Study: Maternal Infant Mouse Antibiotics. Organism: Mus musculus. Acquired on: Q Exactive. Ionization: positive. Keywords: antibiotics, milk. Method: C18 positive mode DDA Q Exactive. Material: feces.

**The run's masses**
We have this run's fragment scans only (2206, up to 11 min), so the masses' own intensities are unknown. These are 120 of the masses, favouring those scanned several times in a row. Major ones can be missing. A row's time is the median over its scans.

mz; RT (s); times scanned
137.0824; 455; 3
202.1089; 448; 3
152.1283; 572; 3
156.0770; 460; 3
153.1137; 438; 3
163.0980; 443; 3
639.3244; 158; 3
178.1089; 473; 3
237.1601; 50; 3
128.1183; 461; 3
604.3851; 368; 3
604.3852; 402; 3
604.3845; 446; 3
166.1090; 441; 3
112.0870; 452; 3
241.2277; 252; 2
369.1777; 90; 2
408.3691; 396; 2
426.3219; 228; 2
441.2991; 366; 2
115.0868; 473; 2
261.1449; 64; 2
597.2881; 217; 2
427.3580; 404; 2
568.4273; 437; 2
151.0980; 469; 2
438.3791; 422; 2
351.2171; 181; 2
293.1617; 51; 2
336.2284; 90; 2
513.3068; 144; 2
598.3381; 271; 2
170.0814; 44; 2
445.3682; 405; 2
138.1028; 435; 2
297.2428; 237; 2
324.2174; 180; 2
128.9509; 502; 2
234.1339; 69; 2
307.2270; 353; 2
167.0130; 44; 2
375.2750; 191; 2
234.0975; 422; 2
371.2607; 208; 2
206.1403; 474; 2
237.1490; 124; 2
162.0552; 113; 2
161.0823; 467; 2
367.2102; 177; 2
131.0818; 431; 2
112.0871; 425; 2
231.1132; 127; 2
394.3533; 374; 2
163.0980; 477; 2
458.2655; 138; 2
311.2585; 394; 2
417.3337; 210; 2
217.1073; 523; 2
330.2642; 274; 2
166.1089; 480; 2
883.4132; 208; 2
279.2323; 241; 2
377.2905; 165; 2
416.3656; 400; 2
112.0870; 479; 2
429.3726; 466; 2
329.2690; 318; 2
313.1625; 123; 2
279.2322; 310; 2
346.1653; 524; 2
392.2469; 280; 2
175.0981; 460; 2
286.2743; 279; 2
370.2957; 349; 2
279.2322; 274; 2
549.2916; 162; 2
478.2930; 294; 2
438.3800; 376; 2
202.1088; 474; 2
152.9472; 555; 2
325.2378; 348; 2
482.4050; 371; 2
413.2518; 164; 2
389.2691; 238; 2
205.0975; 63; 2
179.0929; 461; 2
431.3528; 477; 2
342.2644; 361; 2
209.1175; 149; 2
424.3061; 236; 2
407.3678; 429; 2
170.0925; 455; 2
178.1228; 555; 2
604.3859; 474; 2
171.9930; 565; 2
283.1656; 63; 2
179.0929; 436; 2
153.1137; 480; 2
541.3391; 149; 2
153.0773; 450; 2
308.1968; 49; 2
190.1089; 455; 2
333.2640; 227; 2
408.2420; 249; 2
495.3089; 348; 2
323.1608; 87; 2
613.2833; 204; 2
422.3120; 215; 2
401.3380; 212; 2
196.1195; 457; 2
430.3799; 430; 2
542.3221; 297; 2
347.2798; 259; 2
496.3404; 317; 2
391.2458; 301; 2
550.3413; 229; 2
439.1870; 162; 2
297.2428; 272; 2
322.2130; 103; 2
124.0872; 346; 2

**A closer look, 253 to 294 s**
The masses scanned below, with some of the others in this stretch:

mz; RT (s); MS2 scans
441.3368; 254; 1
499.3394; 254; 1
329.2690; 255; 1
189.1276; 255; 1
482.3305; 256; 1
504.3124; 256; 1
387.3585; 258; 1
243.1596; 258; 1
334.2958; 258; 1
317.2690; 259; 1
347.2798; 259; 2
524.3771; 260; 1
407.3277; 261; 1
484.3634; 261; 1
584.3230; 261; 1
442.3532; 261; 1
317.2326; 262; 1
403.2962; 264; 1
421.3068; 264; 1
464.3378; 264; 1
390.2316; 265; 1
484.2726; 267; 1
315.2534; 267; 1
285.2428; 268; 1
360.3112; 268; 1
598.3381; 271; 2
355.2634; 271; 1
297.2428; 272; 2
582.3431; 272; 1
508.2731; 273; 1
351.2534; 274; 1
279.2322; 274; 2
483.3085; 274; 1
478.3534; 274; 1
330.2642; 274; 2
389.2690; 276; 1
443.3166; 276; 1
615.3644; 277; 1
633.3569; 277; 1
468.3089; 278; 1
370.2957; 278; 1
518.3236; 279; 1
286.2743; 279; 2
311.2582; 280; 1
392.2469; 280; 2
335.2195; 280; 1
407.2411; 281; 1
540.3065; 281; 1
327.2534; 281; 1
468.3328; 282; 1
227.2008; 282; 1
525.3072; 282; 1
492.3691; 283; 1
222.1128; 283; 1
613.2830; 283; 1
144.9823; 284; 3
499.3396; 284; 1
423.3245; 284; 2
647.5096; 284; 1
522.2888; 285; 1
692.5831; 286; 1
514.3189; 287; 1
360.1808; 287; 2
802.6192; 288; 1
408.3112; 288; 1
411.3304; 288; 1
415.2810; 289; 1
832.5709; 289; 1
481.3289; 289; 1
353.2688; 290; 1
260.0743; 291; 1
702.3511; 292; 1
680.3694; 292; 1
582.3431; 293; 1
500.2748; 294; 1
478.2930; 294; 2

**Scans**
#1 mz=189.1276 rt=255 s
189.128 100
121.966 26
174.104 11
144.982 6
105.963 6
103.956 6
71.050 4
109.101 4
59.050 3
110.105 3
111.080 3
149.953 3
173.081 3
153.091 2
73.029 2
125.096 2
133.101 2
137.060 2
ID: The ion is C13H17O+. This scan alone may not settle the call.

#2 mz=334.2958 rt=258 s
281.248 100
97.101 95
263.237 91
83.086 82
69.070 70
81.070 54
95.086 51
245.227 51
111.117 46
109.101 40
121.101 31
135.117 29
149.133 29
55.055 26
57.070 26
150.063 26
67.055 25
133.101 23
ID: The ion is C18H40NO4+. (p = 1.00).
Peaks: 55.055 C4H7+ | 57.070 C4H9+ | 67.055 C5H7+ | 69.070 C5H9+ | 81.070 C6H9+ | 83.086 C6H11+ | 95.086 C7H11+ | 97.101 C7H13+ | 109.101 C8H13+ | 111.117 C8H15+ | 133.101 C10H13+ | 135.117 C10H15+ | 149.133 C11H17+ | 245.227 C18H29+ | 263.237 C18H31O+ | 281.248 C18H33O2+ (2 H2O + NH3 lost)

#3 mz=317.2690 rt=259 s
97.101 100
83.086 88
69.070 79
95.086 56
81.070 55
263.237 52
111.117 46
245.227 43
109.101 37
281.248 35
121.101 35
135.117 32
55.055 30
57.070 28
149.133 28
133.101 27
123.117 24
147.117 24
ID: C18H37O4+; most likely C18H36O4 as [M+H]+. No structure assigned. (p = 0.97).
Peaks: 55.055 C4H7+ | 57.070 C4H9+ | 69.070 C5H9+ | 81.070 C6H9+ | 83.086 C6H11+ | 95.086 C7H11+ | 97.101 C7H13+ | 109.101 C8H13+ | 111.117 C8H15+ | 123.117 C9H15+ | 133.101 C10H13+ | 135.117 C10H15+ | 147.117 C11H15+ | 149.133 C11H17+ | 245.227 C18H29+ | 263.237 C18H31O+ (3 H2O lost) | 281.248 C18H33O2+ (2 H2O lost)

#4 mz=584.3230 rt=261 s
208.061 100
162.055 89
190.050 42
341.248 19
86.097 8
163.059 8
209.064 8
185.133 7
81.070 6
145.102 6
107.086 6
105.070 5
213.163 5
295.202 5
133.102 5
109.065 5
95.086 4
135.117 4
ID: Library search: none. Formula: undetermined. By mass alone: 145.102 C11H13+, 107.086 C8H11+, 105.070 C8H9+, 86.097 C5H12N+, 81.070 C6H9+.

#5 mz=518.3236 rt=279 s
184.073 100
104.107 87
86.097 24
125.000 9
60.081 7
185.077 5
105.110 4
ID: lysophosphatidylcholine; LPC 18:3; C26H48NO7P; [M+H]+. The chain is known only by its carbons and double bonds.
Peaks: 60.081 C3H10N+ | 86.097 C5H12N+ | 104.107 C5H14NO+ | 125.000 C2H6O4P+ | 184.073 C5H15NO4P+

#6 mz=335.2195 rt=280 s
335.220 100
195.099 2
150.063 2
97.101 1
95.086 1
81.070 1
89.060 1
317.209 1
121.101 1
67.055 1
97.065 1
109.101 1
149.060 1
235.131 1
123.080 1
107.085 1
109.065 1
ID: Best ion formula, uncertain: C18H32NaO4+. (p = 0.74).
Peaks: 67.055 C5H7+ | 81.070 C6H9+ | 95.086 C7H11+ | 97.065 C6H9O+ | 97.101 C7H13+ | 107.085 C8H11+ | 109.065 C7H9O+ | 109.101 C8H13+ | 123.080 C8H11O+ | 149.060 C9H9O2+ | 195.099 C9H16NaO3+ | 235.131 C12H20NaO3+ | 317.209 C18H30NaO3+ (H2O lost) | 335.220 C18H32NaO4+ precursor
Structure candidates for C18H32O4 [M+Na]+, most likely first: 9-hydroxy-9-[(1E,3Z)-nona-1,3-dienoxy]nonanoic acid, CCCCCC=CC=COC(O)CCCCCCCC(=O)O (0.11) | something else (0.89)

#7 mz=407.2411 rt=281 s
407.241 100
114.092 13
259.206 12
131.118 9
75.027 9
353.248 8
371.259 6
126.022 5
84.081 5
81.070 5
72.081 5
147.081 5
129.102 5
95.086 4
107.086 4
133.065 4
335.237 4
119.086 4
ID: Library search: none. Formula: undetermined. By mass alone: 131.118 C6H15N2O+, 129.102 C6H13N2O+, 119.086 C9H11+, 114.092 C6H12NO+, 107.086 C8H11+, 95.086 C7H11+, 84.081 C5H10N+, 81.070 C6H9+, 72.081 C4H10N+. Commonly read as 84.081 (lysine or pipecolate immonium), though other structures fit.

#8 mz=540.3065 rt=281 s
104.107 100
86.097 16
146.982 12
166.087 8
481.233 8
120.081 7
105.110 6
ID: Comes out with scan 5, and together they fit one molecule, C26H48NO7P, as [M+H]+ there and [M+Na]+ here. The ion is then C26H48NNaO7P+.
Peaks: 86.097 C5H12N+ | 104.107 C5H14NO+ | 120.081 C8H10N+ | 146.982 C2H5NaO4P+ | 166.087 C9H12NO2+ | 481.233 C23H39NaO7P+ (C3H9N lost)

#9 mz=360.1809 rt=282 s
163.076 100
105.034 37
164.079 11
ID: [M+NH4]+ of C20H22O5; best candidate, uncertain: Di(propylene glycol) dibenzoate, CC(COCC(C)OC(=O)c1ccccc1)OC(=O)c1ccccc1. (p = 0.63).
Peaks: 105.034 C7H5O+ | 163.076 C10H11O2+
Structure candidates for C20H22O5 [M+NH4]+, most likely first: Di(propylene glycol) dibenzoate, CC(COCC(C)OC(=O)c1ccccc1)OC(=O)c1ccccc1 (0.63) | 2-(2-benzoyloxypropoxy)propyl benzoate, CC(COC(=O)c1ccccc1)OCC(C)OC(=O)c1ccccc1 (0.14) | 2-(1-benzoyloxypropan-2-yloxy)propyl benzoate, CC(COC(=O)c1ccccc1)OC(C)COC(=O)c1ccccc1 (0.06) | 3-(3-benzoyloxypropoxy)propyl benzoate, O=C(OCCCOCCCOC(=O)c1ccccc1)c1ccccc1 (0.04) | something else (0.13)

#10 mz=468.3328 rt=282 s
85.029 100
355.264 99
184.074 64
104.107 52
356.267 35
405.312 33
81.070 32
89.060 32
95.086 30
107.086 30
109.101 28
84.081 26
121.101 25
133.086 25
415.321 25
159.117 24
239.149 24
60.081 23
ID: [M+H]+ of CAR 19:3;O2, C26H45NO6 (rule-based lipid annotation). The places of the oxygens and of any double bond are not determined.
Peaks: 60.081 C3H10N+ | 81.070 C6H9+ | 84.081 C5H10N+ | 85.029 C4H5O2+ | 95.086 C7H11+ | 104.107 C5H14NO+ | 107.086 C8H11+ | 109.101 C8H13+ | 159.117 C12H15+ | 239.149 C10H23O6+ | 355.264 C24H35O2+

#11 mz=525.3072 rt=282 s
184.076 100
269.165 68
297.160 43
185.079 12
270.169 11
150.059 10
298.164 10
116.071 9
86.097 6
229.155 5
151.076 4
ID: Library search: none. Formula: undetermined. By mass alone: 116.071 C5H10NO2+, 86.097 C5H12N+.

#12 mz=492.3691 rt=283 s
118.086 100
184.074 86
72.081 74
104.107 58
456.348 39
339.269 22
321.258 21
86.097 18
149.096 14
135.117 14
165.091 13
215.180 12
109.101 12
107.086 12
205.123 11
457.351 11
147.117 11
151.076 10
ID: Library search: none. Formula: undetermined. Neutral losses: 2 H2O to 456.348. By mass alone: 165.091 C10H13O2+, 151.076 C9H11O2+, 149.096 C10H13O+, 147.117 C11H15+, 135.117 C10H15+, 118.086 C5H12NO2+, 109.101 C8H13+, 107.086 C8H11+, 104.107 C5H14NO+, 86.097 C5H12N+, 72.081 C4H10N+. Commonly read as 104.107 (choline), though other structures fit.

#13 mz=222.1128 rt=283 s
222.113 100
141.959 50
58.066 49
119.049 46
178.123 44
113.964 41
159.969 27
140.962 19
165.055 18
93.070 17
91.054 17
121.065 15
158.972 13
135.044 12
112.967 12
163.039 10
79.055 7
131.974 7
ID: Best ion formula, uncertain: C12H16NO3+. (p = 0.85).
Peaks: 58.066 C3H8N+ | 79.055 C6H7+ | 91.054 C7H7+ | 93.070 C7H9+ | 119.049 C8H7O+ | 121.065 C8H9O+ | 135.044 C8H7O2+ (C4H9NO lost) | 163.039 C9H7O3+ (C3H9N lost) | 165.055 C9H9O3+ (C3H7N lost) | 178.123 C11H16NO+ (CO2 lost) | 222.113 C12H16NO3+ precursor

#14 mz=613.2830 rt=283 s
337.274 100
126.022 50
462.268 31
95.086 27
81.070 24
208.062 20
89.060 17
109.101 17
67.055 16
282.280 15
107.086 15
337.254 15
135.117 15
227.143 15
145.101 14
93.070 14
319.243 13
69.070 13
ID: Best ion formula, uncertain: C26H49N2O10S2+. (p = 0.64).
Peaks: 67.055 C5H7+ | 69.070 C5H9+ | 81.070 C6H9+ | 89.060 C4H9O2+ | 93.070 C7H9+ | 95.086 C7H11+ | 107.086 C8H11+ | 109.101 C8H13+ | 126.022 C2H8NO3S+ | 135.117 C10H15+ | 145.101 C11H13+ | 227.143 C16H19O+ | 282.280 C18H36NO+ | 337.254 C24H33O+ | 337.274 C21H37O3+
Structure candidates for C26H45NO10S2 [M+NH4]+, most likely first: 3-Sulfocholyltaurine, CC(CCC(=O)NCCS(=O)(=O)O)C1CCC2C3C(O)CC4CC(OS(=O)(=O)O)CCC4(C)C3CC(O)C12C (0.32) | something else (0.68)

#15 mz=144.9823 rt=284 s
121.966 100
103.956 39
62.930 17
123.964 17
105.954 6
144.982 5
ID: Likely inorganic or metal-containing ion. (p = 0.80)

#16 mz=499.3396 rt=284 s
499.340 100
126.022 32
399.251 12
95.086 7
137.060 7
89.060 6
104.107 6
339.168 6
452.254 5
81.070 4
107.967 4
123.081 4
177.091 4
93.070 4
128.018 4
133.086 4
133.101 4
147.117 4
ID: C29H48NaO5+; most likely C29H48O5 as [M+Na]+. No structure assigned. This scan alone may not settle the call. (p = 0.79).
Peaks: 81.070 C6H9+ | 93.070 C7H9+ | 95.086 C7H11+ | 123.081 C8H11O+ | 133.101 C10H13+ | 137.060 C8H9O2+ | 147.117 C11H15+ | 177.091 C11H13O2+ | 399.251 C23H36NaO4+ | 499.340 C29H48NaO5+ precursor
Structure candidates for C29H48O5 [M+Na]+, most likely first: CC1=C(C)C(=O)C(CCC(C)(O)CCCC(C)CCCC(C)CCCC(C)C(=O)O)=C(C)C1=O (0.12) | Cc1c(C)c2c(c(C)c1O)CCC(C)(CCCC(C)CCCC(C)(O)CCCC(C)C(=O)O)O2 (in silico) (0.07) | something else (0.81)

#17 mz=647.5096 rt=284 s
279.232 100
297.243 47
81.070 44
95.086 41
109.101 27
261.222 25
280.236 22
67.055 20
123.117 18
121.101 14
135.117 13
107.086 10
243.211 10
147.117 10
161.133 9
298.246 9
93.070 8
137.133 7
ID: Best ion formula, uncertain: C36H71O9+. This ion alone may not settle the call. (p = 0.61).
Peaks: 67.055 C5H7+ | 81.070 C6H9+ | 93.070 C7H9+ | 95.086 C7H11+ | 107.086 C8H11+ | 109.101 C8H13+ | 123.117 C9H15+ | 135.117 C10H15+ | 137.133 C10H17+ | 147.117 C11H15+ | 161.133 C12H17+ | 243.211 C18H27+ | 261.222 C18H29O+ | 279.232 C18H31O2+ | 297.243 C18H33O3+

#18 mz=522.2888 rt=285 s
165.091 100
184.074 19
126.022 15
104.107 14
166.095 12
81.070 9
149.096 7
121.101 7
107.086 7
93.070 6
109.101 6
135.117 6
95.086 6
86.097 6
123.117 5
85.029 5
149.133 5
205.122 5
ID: The ion is C28H44NO6S+. (p = 0.91).
Peaks: 81.070 C6H9+ | 85.029 C4H5O2+ | 86.097 C5H12N+ | 93.070 C7H9+ | 95.086 C7H11+ | 104.107 C5H14NO+ | 107.086 C8H11+ | 109.101 C8H13+ | 123.117 C9H15+ | 126.022 C2H8NO3S+ | 135.117 C10H15+ | 149.096 C10H13O+ | 149.133 C11H17+ | 165.091 C10H13O2+ | 205.122 C13H17O2+

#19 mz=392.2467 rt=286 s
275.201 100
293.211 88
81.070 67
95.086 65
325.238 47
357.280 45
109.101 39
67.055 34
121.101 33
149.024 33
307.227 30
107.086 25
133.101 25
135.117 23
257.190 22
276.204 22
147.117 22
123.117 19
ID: C19H38NO5S+; most likely C19H34O5S as [M+NH4]+. No structure assigned. This scan alone may not settle the call. (p = 0.71).
Peaks: 67.055 C5H7+ | 81.070 C6H9+ | 95.086 C7H11+ | 107.086 C8H11+ | 109.101 C8H13+ | 123.117 C9H15+ | 133.101 C10H13+ | 135.117 C10H15+ | 147.117 C11H15+ | 149.024 C8H5O3+ | 257.190 C18H25O+ | 275.201 C18H27O2+ | 293.211 C18H29O3+ | 307.227 C19H31O3+ | 325.238 C19H33O4+

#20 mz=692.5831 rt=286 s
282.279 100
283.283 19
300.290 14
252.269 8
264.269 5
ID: Best ion formula, uncertain: C42H78NO6+. This scan alone may not settle the call. (p = 0.77).
Peaks: 252.269 C17H34N+ | 264.269 C18H34N+ | 282.279 C18H36NO+ | 300.290 C18H38NO2+

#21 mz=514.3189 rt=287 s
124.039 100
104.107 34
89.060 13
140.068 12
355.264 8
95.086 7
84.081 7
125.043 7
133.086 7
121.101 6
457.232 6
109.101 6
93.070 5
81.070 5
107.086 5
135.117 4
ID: C30H44NO6+; most likely C30H43NO6 as [M+H]+. No structure assigned. (p = 0.92).
Peaks: 81.070 C6H9+ | 84.081 C5H10N+ | 93.070 C7H9+ | 95.086 C7H11+ | 104.107 C5H14NO+ | 107.086 C8H11+ | 109.101 C8H13+ | 124.039 C6H6NO2+ | 135.117 C10H15+ | 355.264 C24H35O2+
Structure candidates for C30H43NO6 [M+H]+, most likely first: CC(CCC(=O)O)C1CCC2C3C(O)CC4CC(OC(=O)c5ccncc5)CCC4(C)C3CC(O)C12C (0.40) | CC(CCC(=O)O)C1CCC2C3C(O)CC4CC(OC(=O)c5cccnc5)CCC4(C)C3CC(O)C12C (in silico) (0.06) | something else (0.54)

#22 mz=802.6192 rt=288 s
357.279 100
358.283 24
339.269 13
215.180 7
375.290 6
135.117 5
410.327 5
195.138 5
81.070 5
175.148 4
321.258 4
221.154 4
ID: Tentatively ChenoDeoxyCholic acid, CC(CCC(=O)O)C1CCC2C3C(O)CC4CC(O)CCC4(C)C3CCC12C or a related isomer (C24H40O4, [2M+NH4]+). This ion alone may not settle the call. (p = 0.64).
Peaks: 81.070 C6H9+ | 135.117 C10H15+ | 175.148 C13H19+ | 195.138 C12H19O2+ | 215.180 C16H23+ | 221.154 C14H21O2+ | 321.258 C24H33+ | 339.269 C24H35O+ | 357.279 C24H37O2+ | 375.290 C24H39O3+ | 410.327 C24H44NO4+

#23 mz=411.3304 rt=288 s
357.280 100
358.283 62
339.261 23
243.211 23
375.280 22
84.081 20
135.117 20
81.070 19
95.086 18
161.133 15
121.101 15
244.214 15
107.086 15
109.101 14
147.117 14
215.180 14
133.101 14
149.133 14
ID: The ion is C24H44NO4+. (p = 0.97) Class: Steroids and steroid derivatives. What was isolated is the M+1 isotope of that ion.

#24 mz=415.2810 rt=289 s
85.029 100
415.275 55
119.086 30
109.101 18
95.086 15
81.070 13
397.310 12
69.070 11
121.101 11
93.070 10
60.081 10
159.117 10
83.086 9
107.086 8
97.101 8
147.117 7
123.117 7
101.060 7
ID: Best ion formula, uncertain: C24H40NaO4+. This ion alone may not settle the call. (p = 0.63).
Peaks: 69.070 C5H9+ | 81.070 C6H9+ | 83.086 C6H11+ | 85.029 C4H5O2+ | 93.070 C7H9+ | 95.086 C7H11+ | 97.101 C7H13+ | 101.060 C5H9O2+ | 107.086 C8H11+ | 109.101 C8H13+ | 119.086 C9H11+ | 123.117 C9H15+ | 147.117 C11H15+ | 159.117 C12H15+

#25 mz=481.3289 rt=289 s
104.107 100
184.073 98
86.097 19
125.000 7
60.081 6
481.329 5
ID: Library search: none. Formula: undetermined. By mass alone: 104.107 C5H14NO+, 86.097 C5H12N+, 60.081 C3H10N+. Commonly read as 104.107 (choline), though other structures fit.

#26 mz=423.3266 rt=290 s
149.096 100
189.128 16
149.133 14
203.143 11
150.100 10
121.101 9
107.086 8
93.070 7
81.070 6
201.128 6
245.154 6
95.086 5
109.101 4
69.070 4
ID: The ion is C29H43O2+. (p = 0.97). Class: Prenol lipids. This scan alone may not settle the call.
Peaks: 69.070 C5H9+ | 81.070 C6H9+ | 93.070 C7H9+ | 95.086 C7H11+ | 107.086 C8H11+ | 109.101 C8H13+ | 149.096 C10H13O+ | 149.133 C11H17+ | 189.128 C13H17O+ | 201.128 C14H17O+ | 203.143 C14H19O+ | 245.154 C16H21O2+

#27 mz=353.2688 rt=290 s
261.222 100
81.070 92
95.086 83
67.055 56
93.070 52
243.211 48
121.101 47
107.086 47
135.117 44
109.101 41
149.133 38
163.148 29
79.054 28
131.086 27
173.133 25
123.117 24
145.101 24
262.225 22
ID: Tentatively the lipid MG 18:3 (C21H36O4, [M+H]+). (p = 0.57).
Peaks: 67.055 C5H7+ | 79.054 C6H7+ | 81.070 C6H9+ | 93.070 C7H9+ | 95.086 C7H11+ | 107.086 C8H11+ | 109.101 C8H13+ | 123.117 C9H15+ | 131.086 C10H11+ | 135.117 C10H15+ | 145.101 C11H13+ | 149.133 C11H17+ | 163.148 C12H19+ | 173.133 C13H17+ | 243.211 C18H27+ | 261.222 C18H29O+ (C3H8O3 lost)

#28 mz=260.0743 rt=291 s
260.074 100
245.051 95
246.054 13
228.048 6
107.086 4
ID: Best ion formula, uncertain: C14H14NO2S+. (p = 0.53).
Peaks: 107.086 C8H11+ | 228.048 C13H10NOS+ (CH4O lost) | 245.051 C13H11NO2S+• | 260.074 C14H14NO2S+ precursor

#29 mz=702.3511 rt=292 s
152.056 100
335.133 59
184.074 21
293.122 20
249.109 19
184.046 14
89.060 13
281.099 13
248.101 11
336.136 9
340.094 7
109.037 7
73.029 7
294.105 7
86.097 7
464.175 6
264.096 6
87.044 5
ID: C33H53N5NaO8S+; most likely C33H53N5O8S as [M+Na]+. No structure assigned. This scan alone may not settle the call. (p = 0.71).
Peaks: 73.029 C3H5O2+ | 86.097 C5H12N+ | 87.044 C4H7O2+ | 109.037 C3H6N2NaO+ | 152.056 C4H10NO5+ | 184.046 C4H10NO7+ | 248.101 C10H15N3NaO3+ | 249.109 C9H17N2O6+ | 264.096 C10H15N3NaO4+ | 281.099 C9H17N2O8+

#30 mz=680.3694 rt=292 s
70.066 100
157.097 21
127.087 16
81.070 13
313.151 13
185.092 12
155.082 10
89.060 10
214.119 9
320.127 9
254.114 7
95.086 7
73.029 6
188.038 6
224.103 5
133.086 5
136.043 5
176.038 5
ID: Elutes with scan 29, and the two masses fit one molecule, C33H53N5O8S, as [M+Na]+ there and [M+H]+ here. That would make the ion C33H54N5O8S+.
Peaks: 70.066 C4H8N+ | 73.029 C3H5O2+ | 81.070 C6H9+ | 95.086 C7H11+ | 127.087 C6H11N2O+ | 136.043 C4H10NO2S+ | 155.082 C7H11N2O2+ | 157.097 C7H13N2O2+ | 176.038 C6H10NO3S+ | 185.092 C8H13N2O3+ | 188.038 C7H10NO3S+ | 214.119 C9H16N3O3+ | 224.103 C10H14N3O3+ | 254.114 C11H16N3O4+ | 313.151 C13H21N4O5+

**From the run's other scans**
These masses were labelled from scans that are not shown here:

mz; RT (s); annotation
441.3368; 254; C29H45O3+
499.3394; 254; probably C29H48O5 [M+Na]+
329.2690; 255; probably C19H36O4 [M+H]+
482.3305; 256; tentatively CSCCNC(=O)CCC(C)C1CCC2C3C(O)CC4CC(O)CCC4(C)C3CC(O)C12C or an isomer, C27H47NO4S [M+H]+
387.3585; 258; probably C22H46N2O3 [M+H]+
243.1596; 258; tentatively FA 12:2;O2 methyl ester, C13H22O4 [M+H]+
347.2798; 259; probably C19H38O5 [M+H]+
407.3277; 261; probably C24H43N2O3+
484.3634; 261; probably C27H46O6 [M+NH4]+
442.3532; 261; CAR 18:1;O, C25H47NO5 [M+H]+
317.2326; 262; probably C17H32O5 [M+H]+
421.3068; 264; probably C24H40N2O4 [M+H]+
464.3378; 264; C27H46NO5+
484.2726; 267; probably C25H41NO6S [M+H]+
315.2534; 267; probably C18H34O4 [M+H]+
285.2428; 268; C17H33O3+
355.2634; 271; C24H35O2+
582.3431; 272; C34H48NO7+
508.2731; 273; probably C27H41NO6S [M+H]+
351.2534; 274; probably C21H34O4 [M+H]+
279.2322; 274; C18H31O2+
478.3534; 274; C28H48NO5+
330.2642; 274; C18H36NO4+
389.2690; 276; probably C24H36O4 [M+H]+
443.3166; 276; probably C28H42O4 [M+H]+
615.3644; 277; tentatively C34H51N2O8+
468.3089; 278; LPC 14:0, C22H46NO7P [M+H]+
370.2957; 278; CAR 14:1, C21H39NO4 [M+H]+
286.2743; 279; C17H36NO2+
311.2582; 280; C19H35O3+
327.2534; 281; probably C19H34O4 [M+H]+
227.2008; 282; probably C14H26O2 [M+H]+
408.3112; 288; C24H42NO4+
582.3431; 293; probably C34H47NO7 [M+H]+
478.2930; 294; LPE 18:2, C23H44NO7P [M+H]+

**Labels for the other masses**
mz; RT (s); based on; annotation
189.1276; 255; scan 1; probably C13H17O+
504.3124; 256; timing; probably [M+Na]+ of the molecule that gives 482.3305 (C27H47NO4S)
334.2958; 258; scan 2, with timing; probably [M+NH4]+ of the molecule that gives 317.2690 (C18H36O4)
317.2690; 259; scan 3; probably C18H36O4 [M+H]+
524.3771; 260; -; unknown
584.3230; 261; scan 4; unknown
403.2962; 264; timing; probably [M+H-H2O]+ of the molecule that gives 421.3068 (C24H40N2O4)
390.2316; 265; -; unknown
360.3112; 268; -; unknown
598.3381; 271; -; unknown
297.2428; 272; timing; probably [M+H-H2O]+ of the molecule that gives 315.2534 (C18H34O4)
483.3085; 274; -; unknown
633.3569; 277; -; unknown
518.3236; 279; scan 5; LPC 18:3, C26H48NO7P [M+H]+
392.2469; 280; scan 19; probably C19H34O5S [M+NH4]+
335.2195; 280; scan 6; tentatively C18H32NaO4+
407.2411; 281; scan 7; unknown
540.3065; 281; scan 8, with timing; probably [M+Na]+ of the molecule that gives 518.3236 (LPC 18:3)
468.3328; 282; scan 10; CAR 19:3;O2, C26H45NO6 [M+H]+
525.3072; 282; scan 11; unknown
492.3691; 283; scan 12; unknown
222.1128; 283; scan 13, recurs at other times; tentatively C12H16NO3+ (perhaps background, or a peak's tail)
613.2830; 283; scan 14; tentatively C26H49N2O10S2+
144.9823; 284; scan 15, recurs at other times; probably an inorganic or metal-containing ion (perhaps background, or a peak's tail)
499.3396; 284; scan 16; probably C29H48O5 [M+Na]+
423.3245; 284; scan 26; probably C29H43O2+
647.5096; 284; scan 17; tentatively C36H71O9+
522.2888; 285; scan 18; C28H44NO6S+
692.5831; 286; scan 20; tentatively C42H78NO6+
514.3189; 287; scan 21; probably C30H43NO6 [M+H]+
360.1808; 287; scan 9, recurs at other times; tentatively Di(propylene glycol) dibenzoate, C20H22O5 [M+NH4]+, usually a lab contaminant (perhaps background, or a peak's tail)
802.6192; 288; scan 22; tentatively ChenoDeoxyCholic acid or an isomer, C24H40O4 [2M+NH4]+
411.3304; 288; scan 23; perhaps an isotope peak of C24H44NO4+
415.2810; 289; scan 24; tentatively C24H40NaO4+
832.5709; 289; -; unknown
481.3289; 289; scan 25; unknown
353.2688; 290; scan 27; tentatively MG 18:3, C21H36O4 [M+H]+
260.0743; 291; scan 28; tentatively C14H14NO2S+
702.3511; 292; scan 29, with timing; probably [M+Na]+ of the molecule that gives 680.3694 (C33H53N5O8S)
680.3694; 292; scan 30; probably C33H53N5O8S [M+H]+
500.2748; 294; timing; probably [M+Na]+ of the molecule that gives 478.2930 (LPE 18:2)

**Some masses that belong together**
- At 256 s, 2 masses probably come from one molecule, tentatively CSCCNC(=O)CCC(C)C1CCC2C3C(O)CC4CC(O)CCC4(C)C3CC(O)C12C or an isomer (C27H47NO4S): 482.3305 [M+H]+ and 504.3124 [M+Na]+.
- At 259 s, 2 masses probably come from one molecule, C18H36O4: 317.2690 [M+H]+ and 334.2958 [M+NH4]+.
- At 264 s, 2 masses probably come from one molecule, C24H40N2O4: 421.3068 [M+H]+ and 403.2962 [M+H-H2O]+.
- At 267 s, 2 masses probably come from one molecule, C18H34O4: 315.2534 [M+H]+ and 297.2428 [M+H-H2O]+.
- At 279 s, 2 masses probably come from one molecule, LPC 18:3 (C26H48NO7P): 518.3236 [M+H]+ and 540.3065 [M+Na]+.
- At 292 s, 2 masses probably come from one molecule, C33H53N5O8S: 680.3694 [M+H]+ and 702.3511 [M+Na]+.
- At 294 s, 2 masses probably come from one molecule, LPE 18:2 (C23H44NO7P): 478.2930 [M+H]+ and 500.2748 [M+Na]+.